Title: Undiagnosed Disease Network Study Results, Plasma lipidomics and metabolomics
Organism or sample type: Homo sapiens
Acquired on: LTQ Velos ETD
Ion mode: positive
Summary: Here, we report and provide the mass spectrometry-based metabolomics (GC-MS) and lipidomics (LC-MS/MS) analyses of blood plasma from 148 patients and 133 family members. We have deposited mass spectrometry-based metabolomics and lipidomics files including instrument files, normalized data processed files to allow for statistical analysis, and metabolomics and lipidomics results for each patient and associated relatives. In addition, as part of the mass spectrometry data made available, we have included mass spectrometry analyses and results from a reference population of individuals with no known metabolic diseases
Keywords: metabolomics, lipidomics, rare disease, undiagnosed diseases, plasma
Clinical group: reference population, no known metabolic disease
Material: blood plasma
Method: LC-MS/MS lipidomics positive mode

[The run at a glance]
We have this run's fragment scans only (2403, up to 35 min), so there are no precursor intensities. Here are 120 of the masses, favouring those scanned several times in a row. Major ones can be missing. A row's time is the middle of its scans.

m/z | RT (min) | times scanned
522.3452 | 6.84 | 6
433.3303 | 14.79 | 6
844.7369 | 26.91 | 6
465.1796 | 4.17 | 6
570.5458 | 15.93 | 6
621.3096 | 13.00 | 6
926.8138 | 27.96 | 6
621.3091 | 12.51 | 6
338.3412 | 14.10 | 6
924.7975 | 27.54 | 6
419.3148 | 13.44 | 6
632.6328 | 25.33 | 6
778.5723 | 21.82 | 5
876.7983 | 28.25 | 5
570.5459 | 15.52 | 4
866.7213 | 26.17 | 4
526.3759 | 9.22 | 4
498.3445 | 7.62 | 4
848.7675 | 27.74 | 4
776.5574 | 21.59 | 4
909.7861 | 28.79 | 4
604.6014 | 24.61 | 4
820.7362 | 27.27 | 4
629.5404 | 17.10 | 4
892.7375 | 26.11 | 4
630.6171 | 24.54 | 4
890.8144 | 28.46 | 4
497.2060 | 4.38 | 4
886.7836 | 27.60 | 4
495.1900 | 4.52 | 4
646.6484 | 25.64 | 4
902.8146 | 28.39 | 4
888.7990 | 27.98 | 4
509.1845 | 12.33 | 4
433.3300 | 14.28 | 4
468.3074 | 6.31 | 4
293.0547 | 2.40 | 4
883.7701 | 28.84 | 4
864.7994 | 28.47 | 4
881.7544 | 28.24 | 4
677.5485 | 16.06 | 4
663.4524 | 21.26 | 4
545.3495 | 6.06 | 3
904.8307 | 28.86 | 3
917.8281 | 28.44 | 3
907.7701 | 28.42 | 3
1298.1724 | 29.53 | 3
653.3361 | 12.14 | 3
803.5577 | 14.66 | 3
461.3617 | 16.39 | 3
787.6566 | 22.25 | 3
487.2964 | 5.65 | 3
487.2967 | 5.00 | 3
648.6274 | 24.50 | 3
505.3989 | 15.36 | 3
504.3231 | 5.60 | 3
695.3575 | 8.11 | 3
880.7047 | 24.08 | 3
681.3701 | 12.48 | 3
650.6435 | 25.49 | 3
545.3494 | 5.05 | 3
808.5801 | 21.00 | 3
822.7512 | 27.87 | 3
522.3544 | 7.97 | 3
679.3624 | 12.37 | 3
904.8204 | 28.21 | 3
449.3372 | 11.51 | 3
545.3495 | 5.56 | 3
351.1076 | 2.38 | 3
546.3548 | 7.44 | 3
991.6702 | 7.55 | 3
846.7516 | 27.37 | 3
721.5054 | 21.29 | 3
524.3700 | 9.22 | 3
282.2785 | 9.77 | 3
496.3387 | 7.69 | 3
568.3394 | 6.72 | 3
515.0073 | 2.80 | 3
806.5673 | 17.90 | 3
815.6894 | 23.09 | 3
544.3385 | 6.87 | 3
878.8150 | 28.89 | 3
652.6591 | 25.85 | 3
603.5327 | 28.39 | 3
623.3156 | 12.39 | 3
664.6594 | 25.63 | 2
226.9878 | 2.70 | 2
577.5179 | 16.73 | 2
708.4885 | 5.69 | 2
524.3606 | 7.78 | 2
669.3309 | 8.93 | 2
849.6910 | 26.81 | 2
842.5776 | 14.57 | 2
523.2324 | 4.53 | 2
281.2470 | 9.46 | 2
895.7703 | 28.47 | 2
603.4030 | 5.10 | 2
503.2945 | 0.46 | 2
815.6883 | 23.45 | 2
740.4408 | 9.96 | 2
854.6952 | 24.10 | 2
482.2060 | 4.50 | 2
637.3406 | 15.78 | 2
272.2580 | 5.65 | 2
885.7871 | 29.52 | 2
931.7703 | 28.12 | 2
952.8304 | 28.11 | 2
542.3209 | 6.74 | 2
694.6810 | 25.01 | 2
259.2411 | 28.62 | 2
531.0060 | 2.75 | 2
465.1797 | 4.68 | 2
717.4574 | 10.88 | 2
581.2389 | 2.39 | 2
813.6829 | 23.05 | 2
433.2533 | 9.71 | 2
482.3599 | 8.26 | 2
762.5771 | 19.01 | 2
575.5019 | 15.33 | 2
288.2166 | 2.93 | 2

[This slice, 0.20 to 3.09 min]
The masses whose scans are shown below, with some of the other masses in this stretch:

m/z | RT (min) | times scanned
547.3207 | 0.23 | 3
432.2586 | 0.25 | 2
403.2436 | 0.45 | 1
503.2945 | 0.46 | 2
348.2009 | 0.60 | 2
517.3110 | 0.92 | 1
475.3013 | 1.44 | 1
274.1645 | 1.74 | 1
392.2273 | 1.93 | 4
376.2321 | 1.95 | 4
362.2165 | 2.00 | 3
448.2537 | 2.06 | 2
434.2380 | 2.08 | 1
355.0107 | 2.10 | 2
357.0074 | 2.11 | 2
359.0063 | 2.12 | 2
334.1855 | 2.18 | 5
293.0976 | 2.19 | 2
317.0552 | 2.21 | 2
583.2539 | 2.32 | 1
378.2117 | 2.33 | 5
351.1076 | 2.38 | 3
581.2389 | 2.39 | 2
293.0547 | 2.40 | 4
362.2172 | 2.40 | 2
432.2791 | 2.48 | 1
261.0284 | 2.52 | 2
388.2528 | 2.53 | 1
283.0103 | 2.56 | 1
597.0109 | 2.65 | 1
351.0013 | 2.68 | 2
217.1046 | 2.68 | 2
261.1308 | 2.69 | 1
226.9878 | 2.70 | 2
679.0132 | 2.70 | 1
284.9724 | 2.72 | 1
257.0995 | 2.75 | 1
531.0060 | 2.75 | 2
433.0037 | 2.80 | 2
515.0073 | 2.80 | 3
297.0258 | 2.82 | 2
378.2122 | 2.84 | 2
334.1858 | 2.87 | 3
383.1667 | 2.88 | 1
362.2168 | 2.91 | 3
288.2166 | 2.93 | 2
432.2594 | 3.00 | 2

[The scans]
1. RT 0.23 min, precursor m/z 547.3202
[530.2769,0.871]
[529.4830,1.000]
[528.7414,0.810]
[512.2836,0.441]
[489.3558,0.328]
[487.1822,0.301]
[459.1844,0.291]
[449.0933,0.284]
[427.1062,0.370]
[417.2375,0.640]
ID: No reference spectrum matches. No confident formula. Precursor loses H2O + NH3 to 512.2836.

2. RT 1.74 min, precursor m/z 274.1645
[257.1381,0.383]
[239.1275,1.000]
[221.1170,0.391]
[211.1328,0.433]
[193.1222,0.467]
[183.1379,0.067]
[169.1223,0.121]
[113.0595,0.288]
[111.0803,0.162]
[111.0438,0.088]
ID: C13H24NO5+; most likely C13H20O5 as [M+NH4]+. No structure assigned. (p = 0.98).
Chance of each structure for C13H20O5 [M+NH4]+:
- CC1CC(C)(C2OC(=O)C(C)C(O)C2C)OC1=O: 0.37
- CC(=O)C1(C)CC2(O)CC(C)(C(C)=O)OC2(C)O1: 0.08
- none of these: 0.55
Fragment ions:
- 257.1381 C13H21O5+ (NH3 lost)
- 239.1275 C13H19O4+ (H2O + NH3 lost)
- 221.1170 C13H17O3+ (2 H2O + NH3 lost)
- 211.1328 C12H19O3+ (CH5NO2 lost)
- 193.1222 C12H17O2+
- 183.1379 C11H19O2+ (C2H5NO3 lost)
- 169.1223 C10H17O2+
- 113.0595 C6H9O2+
- 111.0803 C7H11O+
- 111.0438 C6H7O2+

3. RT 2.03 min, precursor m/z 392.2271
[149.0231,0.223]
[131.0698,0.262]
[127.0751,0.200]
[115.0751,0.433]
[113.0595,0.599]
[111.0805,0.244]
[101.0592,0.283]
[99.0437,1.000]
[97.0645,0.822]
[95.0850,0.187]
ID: Ion formula probably C18H34NO8+. (p = 0.64).
Fragment ions:
- 149.0231 C8H5O3+
- 131.0698 C6H11O3+
- 127.0751 C7H11O2+
- 115.0751 C6H11O2+
- 113.0595 C6H9O2+
- 111.0805 C7H11O+
- 101.0592 C5H9O2+
- 99.0437 C5H7O2+
- 97.0645 C6H9O+
- 95.0850 C7H11+

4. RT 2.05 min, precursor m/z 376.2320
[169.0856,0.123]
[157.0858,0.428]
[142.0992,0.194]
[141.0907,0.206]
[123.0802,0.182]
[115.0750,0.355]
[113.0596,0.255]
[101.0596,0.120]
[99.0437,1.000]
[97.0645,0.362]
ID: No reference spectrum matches. Formula candidates: C18H34NO7+ 0.87. Under C18H34NO7+: peaks explained: 169.0856 C9H13O3+, 157.0858 C8H13O3+, 141.0907 C8H13O2+, 123.0802 C8H11O+, 115.0750 C6H11O2+, 113.0596 C6H9O2+, 101.0596 C5H9O2+, 99.0437 C5H7O2+, 97.0645 C6H9O+.

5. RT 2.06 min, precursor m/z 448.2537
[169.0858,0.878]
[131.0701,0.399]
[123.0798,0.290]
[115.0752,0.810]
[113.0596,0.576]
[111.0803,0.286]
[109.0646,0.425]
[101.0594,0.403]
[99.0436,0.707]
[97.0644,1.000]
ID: Ion formula probably C21H38NO9+. (p = 0.59).
Fragment ions:
- 169.0858 C9H13O3+
- 131.0701 C6H11O3+
- 123.0798 C8H11O+
- 115.0752 C6H11O2+
- 113.0596 C6H9O2+
- 111.0803 C7H11O+
- 109.0646 C7H9O+
- 101.0594 C5H9O2+
- 99.0436 C5H7O2+
- 97.0644 C6H9O+

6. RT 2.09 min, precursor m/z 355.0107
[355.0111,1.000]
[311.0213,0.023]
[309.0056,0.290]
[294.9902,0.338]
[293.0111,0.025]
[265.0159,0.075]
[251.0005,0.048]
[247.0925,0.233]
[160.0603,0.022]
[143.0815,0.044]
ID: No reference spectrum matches. No confident formula. Precursor loses CH2O2 to 309.0056, C2H4O2 to 294.9902. Small ions: 143.0815 C6H11N2O2+.

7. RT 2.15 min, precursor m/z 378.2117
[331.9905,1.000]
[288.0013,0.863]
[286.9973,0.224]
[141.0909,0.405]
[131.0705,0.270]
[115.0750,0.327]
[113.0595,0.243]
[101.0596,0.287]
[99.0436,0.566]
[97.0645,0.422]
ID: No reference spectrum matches. No confident formula. Small ions: 141.0909 C8H13O2+, 131.0705 C6H11O3+, 113.0595 C6H9O2+, 101.0596 C5H9O2+, 97.0645 C6H9O+.

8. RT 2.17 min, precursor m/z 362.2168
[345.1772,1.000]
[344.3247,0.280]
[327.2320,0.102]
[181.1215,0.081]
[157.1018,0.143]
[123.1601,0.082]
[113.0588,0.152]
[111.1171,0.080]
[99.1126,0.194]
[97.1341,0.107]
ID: Composition C17H32NO7+; not identified further. This scan alone may not settle the call.

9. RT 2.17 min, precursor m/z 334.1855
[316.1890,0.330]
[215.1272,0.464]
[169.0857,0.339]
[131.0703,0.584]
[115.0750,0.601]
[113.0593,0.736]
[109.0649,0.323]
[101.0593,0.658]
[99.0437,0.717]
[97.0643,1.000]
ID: C15H28NO7+; most likely C15H24O7 as [M+NH4]+. No structure assigned. This scan alone may not settle the call. (p = 0.75).
Fragment ions:
- 215.1272 C11H19O4+
- 169.0857 C9H13O3+
- 131.0703 C6H11O3+
- 115.0750 C6H11O2+
- 113.0593 C6H9O2+
- 109.0649 C7H9O+
- 101.0593 C5H9O2+
- 99.0437 C5H7O2+
- 97.0643 C6H9O+

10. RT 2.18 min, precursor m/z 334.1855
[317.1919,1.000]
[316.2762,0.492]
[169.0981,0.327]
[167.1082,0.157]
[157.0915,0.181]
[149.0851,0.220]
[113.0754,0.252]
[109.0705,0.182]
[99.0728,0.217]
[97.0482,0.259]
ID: Composition C15H28NO7+; not identified further. This scan alone may not settle the call. Some main peaks are unassigned, so the spectrum may be mixed.

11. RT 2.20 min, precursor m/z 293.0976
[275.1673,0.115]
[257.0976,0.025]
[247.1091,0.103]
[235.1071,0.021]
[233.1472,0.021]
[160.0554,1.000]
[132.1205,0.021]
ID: Tentatively EDTA, O=C(O)CN(CCN(CC(=O)O)CC(=O)O)CC(=O)O (C10H16N2O8, [M+H]+). Some main peaks are unassigned, so the spectrum may be mixed.

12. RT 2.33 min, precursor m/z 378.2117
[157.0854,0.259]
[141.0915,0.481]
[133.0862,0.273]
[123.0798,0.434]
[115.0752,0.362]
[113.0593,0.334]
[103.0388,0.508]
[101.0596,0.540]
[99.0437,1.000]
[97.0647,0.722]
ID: Ion formula probably C17H32NO8+. The call may need more than this one scan. (p = 0.60).
Fragment ions:
- 157.0854 C8H13O3+
- 141.0915 C8H13O2+
- 133.0862 C6H13O3+
- 123.0798 C8H11O+
- 115.0752 C6H11O2+
- 113.0593 C6H9O2+
- 103.0388 C4H7O3+
- 101.0596 C5H9O2+
- 99.0437 C5H7O2+
- 97.0647 C6H9O+

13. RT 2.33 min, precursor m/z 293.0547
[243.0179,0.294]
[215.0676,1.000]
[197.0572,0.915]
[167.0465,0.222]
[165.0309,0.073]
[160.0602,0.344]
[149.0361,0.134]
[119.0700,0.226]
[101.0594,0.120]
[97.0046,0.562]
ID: Reads as inorganic or metal-containing ion. This scan alone may not settle the call. (p = 0.78)

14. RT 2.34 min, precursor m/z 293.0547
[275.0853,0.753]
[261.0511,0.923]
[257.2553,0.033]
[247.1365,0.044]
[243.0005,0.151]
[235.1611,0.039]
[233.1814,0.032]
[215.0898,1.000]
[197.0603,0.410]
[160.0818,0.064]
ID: Reads as inorganic or metal-containing ion. This scan alone may not settle the call. (p = 0.78)

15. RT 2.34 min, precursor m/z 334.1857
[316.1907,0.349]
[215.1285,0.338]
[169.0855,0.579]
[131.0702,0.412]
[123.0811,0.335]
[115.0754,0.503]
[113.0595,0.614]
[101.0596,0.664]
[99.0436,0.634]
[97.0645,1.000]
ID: C15H28NO7+; most likely C15H24O7 as [M+NH4]+. No structure assigned. This scan alone may not settle the call. (p = 0.74).
Fragment ions:
- 169.0855 C9H13O3+
- 131.0702 C6H11O3+
- 123.0811 C8H11O+
- 115.0754 C6H11O2+
- 113.0595 C6H9O2+
- 101.0596 C5H9O2+
- 99.0436 C5H7O2+
- 97.0645 C6H9O+

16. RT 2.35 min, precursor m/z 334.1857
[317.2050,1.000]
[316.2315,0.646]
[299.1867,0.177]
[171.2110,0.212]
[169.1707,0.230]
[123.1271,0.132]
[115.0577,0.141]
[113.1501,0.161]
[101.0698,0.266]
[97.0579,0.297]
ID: Composition C15H28NO7+; not identified further. This scan alone may not settle the call. Some main peaks are unassigned, so the spectrum may be mixed.

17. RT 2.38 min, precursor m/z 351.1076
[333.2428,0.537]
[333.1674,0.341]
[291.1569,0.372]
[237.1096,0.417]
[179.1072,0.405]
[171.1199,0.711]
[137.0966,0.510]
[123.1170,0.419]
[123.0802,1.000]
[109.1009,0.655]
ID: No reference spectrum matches. No confident formula. Small ions: 137.0966 C9H13O+, 123.1170 C9H15+, 123.0802 C8H11O+, 109.1009 C8H13+.

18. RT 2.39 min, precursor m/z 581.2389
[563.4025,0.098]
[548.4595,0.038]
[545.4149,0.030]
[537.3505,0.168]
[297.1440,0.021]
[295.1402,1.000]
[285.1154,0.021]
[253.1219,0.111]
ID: Ion formula probably C33H33N4O6+. (p = 0.73). Class: Tetrapyrroles and derivatives. This scan alone may not settle the call.
Fragment ions:
- 295.1402 C13H19N4O4+
- 253.1219 C17H17O2+

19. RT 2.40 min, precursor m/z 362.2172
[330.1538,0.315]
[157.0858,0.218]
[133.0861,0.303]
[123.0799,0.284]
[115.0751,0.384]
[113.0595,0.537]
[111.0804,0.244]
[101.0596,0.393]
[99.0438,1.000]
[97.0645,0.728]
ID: C17H32NO7+; most likely C17H28O7 as [M+NH4]+. No structure assigned. (p = 0.76).
Fragment ions:
- 157.0858 C8H13O3+
- 133.0861 C6H13O3+
- 123.0799 C8H11O+
- 115.0751 C6H11O2+
- 113.0595 C6H9O2+
- 111.0804 C7H11O+
- 101.0596 C5H9O2+
- 99.0438 C5H7O2+
- 97.0645 C6H9O+

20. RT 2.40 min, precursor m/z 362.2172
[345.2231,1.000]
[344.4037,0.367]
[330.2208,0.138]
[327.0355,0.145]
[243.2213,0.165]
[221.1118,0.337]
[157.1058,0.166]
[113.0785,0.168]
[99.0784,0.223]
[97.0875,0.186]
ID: Composition C17H32NO7+; not identified further. This scan alone may not settle the call. Some main peaks are unassigned, so the spectrum may be mixed.

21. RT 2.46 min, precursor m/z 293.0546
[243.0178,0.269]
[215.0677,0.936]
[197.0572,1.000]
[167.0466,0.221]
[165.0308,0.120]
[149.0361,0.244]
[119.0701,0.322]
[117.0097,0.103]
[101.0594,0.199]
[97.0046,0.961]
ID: Reads as inorganic or metal-containing ion. This scan alone may not settle the call. (p = 0.78)

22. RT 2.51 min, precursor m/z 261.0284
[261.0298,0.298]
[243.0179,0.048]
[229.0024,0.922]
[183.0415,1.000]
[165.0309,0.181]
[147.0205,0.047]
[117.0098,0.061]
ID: Reads as metal adduct ion. (p = 0.72)

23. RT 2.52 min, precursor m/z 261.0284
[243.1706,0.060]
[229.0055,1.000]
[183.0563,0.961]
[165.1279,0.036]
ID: Reads as metal adduct ion. This scan alone may not settle the call. (p = 0.71)

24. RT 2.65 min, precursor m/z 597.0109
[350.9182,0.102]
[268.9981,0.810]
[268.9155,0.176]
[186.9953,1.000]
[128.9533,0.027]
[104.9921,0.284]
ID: Reads as salt cluster ion (C14H21O14Na8+). (p = 0.94)

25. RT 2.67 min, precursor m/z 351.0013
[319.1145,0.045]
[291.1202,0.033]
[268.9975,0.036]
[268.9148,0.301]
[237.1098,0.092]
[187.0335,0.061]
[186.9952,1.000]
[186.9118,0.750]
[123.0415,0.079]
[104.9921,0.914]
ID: Reads as salt cluster ion (C8H12O8Na5+). This scan alone may not settle the call. (p = 0.85)

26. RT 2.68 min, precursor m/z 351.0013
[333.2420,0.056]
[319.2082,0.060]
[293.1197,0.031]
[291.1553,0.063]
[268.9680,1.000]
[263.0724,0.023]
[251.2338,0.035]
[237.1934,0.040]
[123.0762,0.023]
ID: Reads as salt cluster ion (C8H12O8Na5+). This scan alone may not settle the call. (p = 0.86)

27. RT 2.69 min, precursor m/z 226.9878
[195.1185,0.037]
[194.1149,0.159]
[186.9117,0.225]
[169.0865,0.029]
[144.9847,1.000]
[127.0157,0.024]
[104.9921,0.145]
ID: Reads as salt cluster ion (C4H7O5Na4+). (p = 0.97)

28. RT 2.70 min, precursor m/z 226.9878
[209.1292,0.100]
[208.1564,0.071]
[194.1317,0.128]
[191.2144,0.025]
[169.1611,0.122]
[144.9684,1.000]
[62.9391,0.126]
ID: Reads as salt cluster ion (C4H7O5Na4+). This scan alone may not settle the call. (p = 0.95)

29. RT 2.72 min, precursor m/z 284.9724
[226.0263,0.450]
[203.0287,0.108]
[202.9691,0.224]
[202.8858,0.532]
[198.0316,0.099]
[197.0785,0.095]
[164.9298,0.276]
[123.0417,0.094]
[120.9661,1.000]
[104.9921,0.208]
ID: Reads as inorganic or metal-containing ion. (p = 0.80)

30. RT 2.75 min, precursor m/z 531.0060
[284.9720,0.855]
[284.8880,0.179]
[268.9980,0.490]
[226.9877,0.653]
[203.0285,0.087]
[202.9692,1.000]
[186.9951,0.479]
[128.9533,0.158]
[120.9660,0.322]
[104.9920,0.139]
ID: Reads as inorganic or metal-containing ion. This scan alone may not settle the call. (p = 0.78)

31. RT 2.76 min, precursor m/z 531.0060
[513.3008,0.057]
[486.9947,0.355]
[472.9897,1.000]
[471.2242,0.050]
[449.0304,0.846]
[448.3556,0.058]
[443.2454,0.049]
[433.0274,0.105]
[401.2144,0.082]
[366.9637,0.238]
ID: Reads as inorganic or metal-containing ion. This scan alone may not settle the call. (p = 0.78)

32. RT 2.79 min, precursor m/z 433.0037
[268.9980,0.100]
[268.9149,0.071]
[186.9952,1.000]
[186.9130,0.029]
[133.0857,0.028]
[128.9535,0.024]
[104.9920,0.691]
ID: Reads as salt cluster ion (C10H15O10Na6+). (p = 0.87)

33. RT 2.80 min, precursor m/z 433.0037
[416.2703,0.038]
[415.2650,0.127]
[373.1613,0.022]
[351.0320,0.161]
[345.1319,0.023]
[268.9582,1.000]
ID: Reads as salt cluster ion (C10H15O10Na6+). This scan alone may not settle the call. (p = 0.85)

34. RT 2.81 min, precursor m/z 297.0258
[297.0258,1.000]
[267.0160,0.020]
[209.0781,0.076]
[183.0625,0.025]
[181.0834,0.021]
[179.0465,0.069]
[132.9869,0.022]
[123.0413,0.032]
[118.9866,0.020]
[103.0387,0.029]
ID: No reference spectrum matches. No confident formula. Precursor loses CH2O to 267.0160. Small ions: 103.0387 C4H7O3+.

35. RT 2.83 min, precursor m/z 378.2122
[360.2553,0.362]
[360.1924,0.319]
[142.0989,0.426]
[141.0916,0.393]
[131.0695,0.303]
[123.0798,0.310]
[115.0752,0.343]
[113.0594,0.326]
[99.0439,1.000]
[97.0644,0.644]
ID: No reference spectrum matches. Formula candidates: C17H32NO8+ 0.36. Small ions: 115.0752 C6H11O2+, 113.0594 C6H9O2+, 99.0439 C5H7O2+.

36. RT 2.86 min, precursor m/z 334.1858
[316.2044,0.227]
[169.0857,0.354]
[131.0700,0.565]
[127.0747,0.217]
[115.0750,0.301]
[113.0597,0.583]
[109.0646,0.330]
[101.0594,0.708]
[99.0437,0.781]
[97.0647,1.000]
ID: C15H28NO7+; most likely C15H24O7 as [M+NH4]+. No structure assigned. This scan alone may not settle the call. (p = 0.75).
Fragment ions:
- 169.0857 C9H13O3+
- 131.0700 C6H11O3+
- 127.0747 C7H11O2+
- 115.0750 C6H11O2+
- 113.0597 C6H9O2+
- 109.0646 C7H9O+
- 101.0594 C5H9O2+
- 99.0437 C5H7O2+
- 97.0647 C6H9O+

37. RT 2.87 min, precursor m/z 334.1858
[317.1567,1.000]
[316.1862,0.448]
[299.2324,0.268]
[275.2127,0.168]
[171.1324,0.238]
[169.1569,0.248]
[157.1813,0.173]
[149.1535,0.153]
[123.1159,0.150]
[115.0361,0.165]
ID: Composition C15H28NO7+; not identified further. This scan alone may not settle the call.

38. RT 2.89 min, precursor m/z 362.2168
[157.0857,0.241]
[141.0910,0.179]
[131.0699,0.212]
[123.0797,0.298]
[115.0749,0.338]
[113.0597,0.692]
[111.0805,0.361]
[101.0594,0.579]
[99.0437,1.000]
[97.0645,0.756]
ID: C17H32NO7+; most likely C17H28O7 as [M+NH4]+. No structure assigned. (p = 0.79).
Fragment ions:
- 157.0857 C8H13O3+
- 141.0910 C8H13O2+
- 131.0699 C6H11O3+
- 123.0797 C8H11O+
- 115.0749 C6H11O2+
- 113.0597 C6H9O2+
- 111.0805 C7H11O+
- 101.0594 C5H9O2+
- 99.0437 C5H7O2+
- 97.0645 C6H9O+

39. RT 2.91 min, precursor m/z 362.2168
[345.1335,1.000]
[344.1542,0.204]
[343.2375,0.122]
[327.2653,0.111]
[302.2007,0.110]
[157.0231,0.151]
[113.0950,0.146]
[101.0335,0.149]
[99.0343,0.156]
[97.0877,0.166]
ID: Composition C17H32NO7+; not identified further. This scan alone may not settle the call. Some main peaks are unassigned, so the spectrum may be mixed.

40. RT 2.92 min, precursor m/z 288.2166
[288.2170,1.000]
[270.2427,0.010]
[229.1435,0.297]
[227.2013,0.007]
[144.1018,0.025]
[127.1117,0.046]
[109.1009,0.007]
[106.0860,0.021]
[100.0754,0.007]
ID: Composition C15H30NO4+; not identified further. (p = 1.00).
Fragment ions:
- 288.2170 C15H30NO4+ (precursor)
- 229.1435 C12H21O4+ (C3H9N lost)
- 144.1018 C7H14NO2+
- 127.1117 C8H15O+
- 106.0860 C4H12NO2+

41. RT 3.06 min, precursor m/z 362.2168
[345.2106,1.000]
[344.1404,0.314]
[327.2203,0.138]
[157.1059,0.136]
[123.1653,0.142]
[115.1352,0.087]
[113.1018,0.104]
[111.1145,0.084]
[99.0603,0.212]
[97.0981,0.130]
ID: Composition C17H32NO7+; not identified further. This scan alone may not settle the call. Some main peaks are unassigned, so the spectrum may be mixed.

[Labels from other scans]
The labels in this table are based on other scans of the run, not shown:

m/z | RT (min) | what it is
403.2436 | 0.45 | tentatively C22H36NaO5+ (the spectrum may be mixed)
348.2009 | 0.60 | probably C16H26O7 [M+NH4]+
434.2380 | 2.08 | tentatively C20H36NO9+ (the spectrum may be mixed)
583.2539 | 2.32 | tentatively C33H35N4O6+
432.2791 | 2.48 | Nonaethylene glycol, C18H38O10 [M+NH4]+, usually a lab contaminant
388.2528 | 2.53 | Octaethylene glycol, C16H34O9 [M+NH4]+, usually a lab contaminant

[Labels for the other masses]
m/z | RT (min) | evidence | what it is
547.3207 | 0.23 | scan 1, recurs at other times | unknown (perhaps background, or a peak's tail)
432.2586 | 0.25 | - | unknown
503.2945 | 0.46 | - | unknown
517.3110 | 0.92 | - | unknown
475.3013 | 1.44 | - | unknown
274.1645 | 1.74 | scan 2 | probably C13H20O5 [M+NH4]+
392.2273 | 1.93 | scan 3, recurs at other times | tentatively C18H34NO8+ (perhaps background, or a peak's tail)
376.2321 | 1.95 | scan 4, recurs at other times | unknown (perhaps background, or a peak's tail)
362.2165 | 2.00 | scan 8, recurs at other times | probably C17H32NO7+ (perhaps background, or a peak's tail)
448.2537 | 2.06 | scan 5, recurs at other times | tentatively C21H38NO9+ (perhaps background, or a peak's tail)
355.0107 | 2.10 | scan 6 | unknown
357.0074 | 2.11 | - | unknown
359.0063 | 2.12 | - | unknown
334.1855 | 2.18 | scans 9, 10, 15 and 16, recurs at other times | probably C15H24O7 [M+NH4]+ (perhaps background, or a peak's tail)
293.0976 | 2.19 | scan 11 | tentatively EDTA, C10H16N2O8 [M+H]+ (the spectrum may be mixed), usually a lab contaminant
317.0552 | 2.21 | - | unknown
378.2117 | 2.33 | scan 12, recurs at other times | tentatively C17H32NO8+ (perhaps background, or a peak's tail)
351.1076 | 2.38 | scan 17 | unknown
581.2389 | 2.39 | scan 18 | tentatively C33H33N4O6+
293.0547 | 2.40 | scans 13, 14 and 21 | probably an inorganic or metal-containing ion
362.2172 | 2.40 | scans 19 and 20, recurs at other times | probably C17H28O7 [M+NH4]+ (perhaps background, or a peak's tail)
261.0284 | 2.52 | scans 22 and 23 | probably a metal adduct ion
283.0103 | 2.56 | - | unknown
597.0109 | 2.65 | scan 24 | probably a salt cluster ion
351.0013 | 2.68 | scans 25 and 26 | probably a salt cluster ion
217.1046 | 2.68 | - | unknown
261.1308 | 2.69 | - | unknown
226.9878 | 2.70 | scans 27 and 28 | probably a salt cluster ion
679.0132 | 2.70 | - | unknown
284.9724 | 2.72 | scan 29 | probably an inorganic or metal-containing ion
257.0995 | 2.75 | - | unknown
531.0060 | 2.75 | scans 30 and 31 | probably an inorganic or metal-containing ion
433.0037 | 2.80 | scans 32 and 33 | probably a salt cluster ion
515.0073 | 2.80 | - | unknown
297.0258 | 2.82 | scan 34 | unknown
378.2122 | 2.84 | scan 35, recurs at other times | unknown (perhaps background, or a peak's tail)
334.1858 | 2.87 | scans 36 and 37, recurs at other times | probably C15H24O7 [M+NH4]+ (perhaps background, or a peak's tail)
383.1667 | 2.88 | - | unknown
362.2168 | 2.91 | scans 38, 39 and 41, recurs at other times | probably C17H28O7 [M+NH4]+ (perhaps background, or a peak's tail)
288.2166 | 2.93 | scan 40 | C15H30NO4+
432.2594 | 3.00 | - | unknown